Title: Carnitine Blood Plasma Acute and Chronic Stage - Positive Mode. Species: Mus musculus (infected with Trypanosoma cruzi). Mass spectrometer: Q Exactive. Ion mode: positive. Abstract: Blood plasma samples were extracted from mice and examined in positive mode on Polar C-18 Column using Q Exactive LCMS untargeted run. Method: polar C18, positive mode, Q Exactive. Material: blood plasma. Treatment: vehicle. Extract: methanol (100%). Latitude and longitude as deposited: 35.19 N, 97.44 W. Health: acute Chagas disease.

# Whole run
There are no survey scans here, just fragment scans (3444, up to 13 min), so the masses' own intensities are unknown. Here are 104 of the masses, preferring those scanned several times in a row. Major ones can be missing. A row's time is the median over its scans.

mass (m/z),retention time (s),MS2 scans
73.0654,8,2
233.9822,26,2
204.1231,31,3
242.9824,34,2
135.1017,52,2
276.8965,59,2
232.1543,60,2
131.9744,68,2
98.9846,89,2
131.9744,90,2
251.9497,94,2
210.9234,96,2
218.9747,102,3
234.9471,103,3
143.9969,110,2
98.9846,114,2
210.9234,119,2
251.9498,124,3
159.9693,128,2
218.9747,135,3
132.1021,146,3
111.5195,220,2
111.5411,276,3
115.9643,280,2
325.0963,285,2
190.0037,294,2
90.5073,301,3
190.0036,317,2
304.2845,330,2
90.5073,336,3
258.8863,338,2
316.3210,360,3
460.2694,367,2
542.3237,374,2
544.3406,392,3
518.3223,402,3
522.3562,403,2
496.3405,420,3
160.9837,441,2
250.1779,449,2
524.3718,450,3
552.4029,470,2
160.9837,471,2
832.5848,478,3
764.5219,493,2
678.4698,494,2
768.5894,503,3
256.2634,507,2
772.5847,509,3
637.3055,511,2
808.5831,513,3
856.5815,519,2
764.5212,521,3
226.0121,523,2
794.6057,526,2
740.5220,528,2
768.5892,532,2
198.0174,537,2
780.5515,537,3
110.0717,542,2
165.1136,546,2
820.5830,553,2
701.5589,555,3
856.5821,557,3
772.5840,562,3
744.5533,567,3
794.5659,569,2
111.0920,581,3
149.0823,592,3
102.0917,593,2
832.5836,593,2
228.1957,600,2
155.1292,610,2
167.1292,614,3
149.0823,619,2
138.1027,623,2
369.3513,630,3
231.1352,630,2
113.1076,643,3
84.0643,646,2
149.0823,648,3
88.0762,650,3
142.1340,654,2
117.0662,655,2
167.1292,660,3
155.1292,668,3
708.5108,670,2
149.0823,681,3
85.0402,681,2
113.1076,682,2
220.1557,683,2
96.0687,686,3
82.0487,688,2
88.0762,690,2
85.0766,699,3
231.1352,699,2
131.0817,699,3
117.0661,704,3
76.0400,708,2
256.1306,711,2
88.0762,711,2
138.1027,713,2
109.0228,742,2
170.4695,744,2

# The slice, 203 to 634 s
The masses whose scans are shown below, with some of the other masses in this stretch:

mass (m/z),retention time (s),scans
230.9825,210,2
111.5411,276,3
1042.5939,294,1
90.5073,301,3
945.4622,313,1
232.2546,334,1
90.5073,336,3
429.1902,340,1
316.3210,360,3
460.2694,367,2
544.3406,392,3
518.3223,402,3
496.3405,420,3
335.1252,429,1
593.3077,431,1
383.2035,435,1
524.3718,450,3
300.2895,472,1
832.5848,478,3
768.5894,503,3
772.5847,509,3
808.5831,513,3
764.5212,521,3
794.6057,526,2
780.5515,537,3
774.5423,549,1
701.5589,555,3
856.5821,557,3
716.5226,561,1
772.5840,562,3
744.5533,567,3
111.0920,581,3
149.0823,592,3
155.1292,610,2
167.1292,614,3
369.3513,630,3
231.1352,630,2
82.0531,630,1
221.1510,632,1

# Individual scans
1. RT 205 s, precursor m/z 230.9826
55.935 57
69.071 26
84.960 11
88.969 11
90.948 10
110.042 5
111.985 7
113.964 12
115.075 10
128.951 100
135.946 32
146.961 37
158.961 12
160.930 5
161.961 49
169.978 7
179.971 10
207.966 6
Reads as inorganic or metal-containing ion. (p = 0.80)

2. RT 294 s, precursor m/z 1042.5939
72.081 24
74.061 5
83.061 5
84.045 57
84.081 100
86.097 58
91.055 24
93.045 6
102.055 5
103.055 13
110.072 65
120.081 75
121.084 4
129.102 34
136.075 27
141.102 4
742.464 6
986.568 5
Small ions: 120.081 C8H10N+, 110.072 C5H8N3+, 103.055 C8H7+, 102.055 C4H8NO2+, 93.045 C5H5N2+, 91.055 C7H7+, 86.097 C5H12N+, 84.081 C5H10N+, 84.045 C4H6NO+, 83.061 C4H7N2+, 74.061 C3H8NO+, 72.081 C4H10N+. Often a marker: 120.081 (phenylalanine immonium), 110.072 (histidine immonium), 91.055 (benzyl or tropylium); isomers are possible. No formula scored well. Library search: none.

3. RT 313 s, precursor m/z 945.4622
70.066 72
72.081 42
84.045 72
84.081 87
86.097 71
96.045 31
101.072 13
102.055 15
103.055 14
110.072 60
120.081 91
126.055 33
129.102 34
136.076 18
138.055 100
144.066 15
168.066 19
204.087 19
Small ions: 144.066 C6H10NO3+, 129.102 C6H13N2O+, 126.055 C6H8NO2+, 120.081 C8H10N+, 110.072 C5H8N3+, 103.055 C8H7+, 102.055 C4H8NO2+, 101.072 C4H9N2O+, 96.045 C5H6NO+, 86.097 C5H12N+, 84.081 C5H10N+, 84.045 C4H6NO+, 72.081 C4H10N+, 70.066 C4H8N+. Often a marker: 120.081 (phenylalanine immonium), 110.072 (histidine immonium), 86.097 (leucine or isoleucine immonium); isomers are possible. No formula scored well. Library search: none.

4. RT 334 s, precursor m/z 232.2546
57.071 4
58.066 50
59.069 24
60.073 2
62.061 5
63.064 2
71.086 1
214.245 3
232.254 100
No formula scored well. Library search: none.

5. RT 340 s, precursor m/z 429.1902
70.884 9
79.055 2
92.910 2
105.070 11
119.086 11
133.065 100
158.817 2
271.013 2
Best ion formula, uncertain: C24H29O7+. (p = 0.88).
Peak assignments:
  m/z 105.070 C8H9+
  m/z 119.086 C9H11+
  m/z 133.065 C9H9O+

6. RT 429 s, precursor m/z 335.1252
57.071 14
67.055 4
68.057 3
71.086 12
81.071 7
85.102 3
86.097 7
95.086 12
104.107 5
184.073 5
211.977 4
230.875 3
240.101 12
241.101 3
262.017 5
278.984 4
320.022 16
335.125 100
Small ions: 104.107 C5H14NO+, 95.086 C7H11+, 86.097 C5H12N+, 85.102 C6H13+, 81.071 C6H9+, 71.086 C5H11+, 67.055 C5H7+, 57.071 C4H9+. Often a marker: 104.107 (choline); isomers are possible. No formula scored well. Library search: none.

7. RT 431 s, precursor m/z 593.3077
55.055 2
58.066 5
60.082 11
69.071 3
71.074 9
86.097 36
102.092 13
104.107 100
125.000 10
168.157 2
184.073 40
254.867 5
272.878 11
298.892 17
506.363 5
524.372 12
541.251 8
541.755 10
Small ions: 104.107 C5H14NO+, 102.092 C5H12NO+, 86.097 C5H12N+, 60.082 C3H10N+. Often a marker: 104.107 (choline); isomers are possible. Ranked ion formulas (unconfirmed): C30H45N2O10+ 0.11. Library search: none.

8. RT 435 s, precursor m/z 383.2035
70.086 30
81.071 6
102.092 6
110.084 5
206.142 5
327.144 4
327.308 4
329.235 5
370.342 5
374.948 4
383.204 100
Small ions: 102.092 C5H12NO+, 81.071 C6H9+. No formula scored well. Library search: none.

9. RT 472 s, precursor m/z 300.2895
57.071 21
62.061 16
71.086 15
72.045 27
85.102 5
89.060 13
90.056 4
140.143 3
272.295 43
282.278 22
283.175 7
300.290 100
C18H38NO2+; most likely C18H37NO2 as [M+H]+. No structure assigned. (p = 0.83).
Peak assignments:
  m/z 57.071 C4H9+
  m/z 62.061 C2H8NO+
  m/z 71.086 C5H11+
  m/z 72.045 C3H6NO+
  m/z 85.102 C6H13+
  m/z 90.056 C3H8NO2+
  m/z 140.143 C9H18N+ (C9H20O2 lost)
  m/z 272.295 C17H38NO+ (CO lost)
  m/z 300.290 C18H38NO2+ (precursor)

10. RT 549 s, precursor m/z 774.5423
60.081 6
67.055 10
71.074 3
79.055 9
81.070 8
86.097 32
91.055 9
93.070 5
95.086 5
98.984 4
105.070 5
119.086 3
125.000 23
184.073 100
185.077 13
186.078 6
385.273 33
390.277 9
Best ion formula, uncertain: C45H77NO7P+. (p = 0.83). Class: Glycerophospholipids. A better scan would help confirm this.
Peak assignments:
  m/z 60.081 C3H10N+
  m/z 67.055 C5H7+
  m/z 79.055 C6H7+
  m/z 81.070 C6H9+
  m/z 86.097 C5H12N+
  m/z 91.055 C7H7+
  m/z 93.070 C7H9+
  m/z 95.086 C7H11+
  m/z 105.070 C8H9+
  m/z 125.000 C2H6O4P+
  m/z 184.073 C5H15NO4P+
  m/z 390.277 C20H41NO4P+

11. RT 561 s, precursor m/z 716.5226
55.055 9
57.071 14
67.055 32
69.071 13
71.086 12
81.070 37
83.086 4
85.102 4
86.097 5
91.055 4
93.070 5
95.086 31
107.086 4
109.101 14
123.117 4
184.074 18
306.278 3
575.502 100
Composition C39H75NO8P+; not identified further. (p = 1.00). Class: Glycerophospholipids.
Peak assignments:
  m/z 55.055 C4H7+
  m/z 57.071 C4H9+
  m/z 67.055 C5H7+
  m/z 69.071 C5H9+
  m/z 71.086 C5H11+
  m/z 81.070 C6H9+
  m/z 83.086 C6H11+
  m/z 85.102 C6H13+
  m/z 86.097 C5H12N+
  m/z 91.055 C7H7+
  m/z 93.070 C7H9+
  m/z 95.086 C7H11+
  m/z 109.101 C8H13+
  m/z 184.074 C5H15NO4P+

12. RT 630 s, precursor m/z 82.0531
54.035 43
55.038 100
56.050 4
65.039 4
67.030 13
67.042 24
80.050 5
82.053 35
Small ions: 67.030 C3H3N2+, 54.035 C3H4N+. No formula scored well. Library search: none.

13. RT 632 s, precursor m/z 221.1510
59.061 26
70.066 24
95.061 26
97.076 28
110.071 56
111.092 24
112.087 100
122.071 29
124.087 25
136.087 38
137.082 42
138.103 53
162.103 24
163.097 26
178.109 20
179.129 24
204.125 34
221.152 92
Best ion formula, uncertain: C10H17N6+. (p = 0.69).
Peak assignments:
  m/z 59.061 C2H7N2+ (C8H10N4 lost)
  m/z 70.066 C4H8N+ (C6H9N5 lost)
  m/z 95.061 C5H7N2+ (C5H10N4 lost)
  m/z 97.076 C5H9N2+ (C5H8N4 lost)
  m/z 110.071 C5H8N3+ (C5H9N3 lost)
  m/z 111.092 C6H11N2+ (C4H6N4 lost)
  m/z 112.087 C5H10N3+ (C5H7N3 lost)
  m/z 122.071 C6H8N3+ (C4H9N3 lost)
  m/z 124.087 C6H10N3+ (C4H7N3 lost)
  m/z 136.087 C7H10N3+ (C3H7N3 lost)
  m/z 137.082 C6H9N4+ (C4H8N2 lost)
  m/z 138.103 C7H12N3+ (C3H5N3 lost)
  m/z 162.103 C9H12N3+ (CH5N3 lost)
  m/z 178.109 C8H12N5+ (C2H5N lost)
  m/z 179.129 C9H15N4+ (CH2N2 lost)
  m/z 204.125 C10H14N5+ (NH3 lost)
  m/z 221.152 C10H17N6+ (precursor)

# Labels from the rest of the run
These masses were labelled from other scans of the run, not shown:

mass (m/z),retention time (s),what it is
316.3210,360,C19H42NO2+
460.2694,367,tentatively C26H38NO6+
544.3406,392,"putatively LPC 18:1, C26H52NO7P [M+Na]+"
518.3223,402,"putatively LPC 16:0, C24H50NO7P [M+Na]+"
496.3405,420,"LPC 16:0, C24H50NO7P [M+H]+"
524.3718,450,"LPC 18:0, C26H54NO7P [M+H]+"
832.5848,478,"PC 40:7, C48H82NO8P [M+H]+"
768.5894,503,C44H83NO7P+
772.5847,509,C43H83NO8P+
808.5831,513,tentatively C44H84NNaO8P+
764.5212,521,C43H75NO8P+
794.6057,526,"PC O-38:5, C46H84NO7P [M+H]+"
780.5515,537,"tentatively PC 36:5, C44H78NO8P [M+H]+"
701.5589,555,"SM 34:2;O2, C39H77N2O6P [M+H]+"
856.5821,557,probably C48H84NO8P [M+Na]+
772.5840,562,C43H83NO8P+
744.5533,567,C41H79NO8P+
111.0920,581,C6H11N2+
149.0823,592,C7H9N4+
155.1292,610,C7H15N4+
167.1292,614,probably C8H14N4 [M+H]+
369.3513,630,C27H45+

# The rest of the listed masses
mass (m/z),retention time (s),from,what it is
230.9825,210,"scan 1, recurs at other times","probably an inorganic or metal-containing ion (perhaps background, or a peak's tail)"
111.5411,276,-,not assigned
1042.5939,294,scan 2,not assigned
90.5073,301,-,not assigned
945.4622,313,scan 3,not assigned
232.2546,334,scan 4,not assigned
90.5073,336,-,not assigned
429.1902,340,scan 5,tentatively C24H29O7+
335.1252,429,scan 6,not assigned
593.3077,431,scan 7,not assigned
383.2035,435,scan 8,not assigned
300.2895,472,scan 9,probably C18H37NO2 [M+H]+
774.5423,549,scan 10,tentatively C45H77NO7P+
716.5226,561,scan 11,C39H75NO8P+
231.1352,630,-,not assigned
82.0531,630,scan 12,not assigned
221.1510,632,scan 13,tentatively C10H17N6+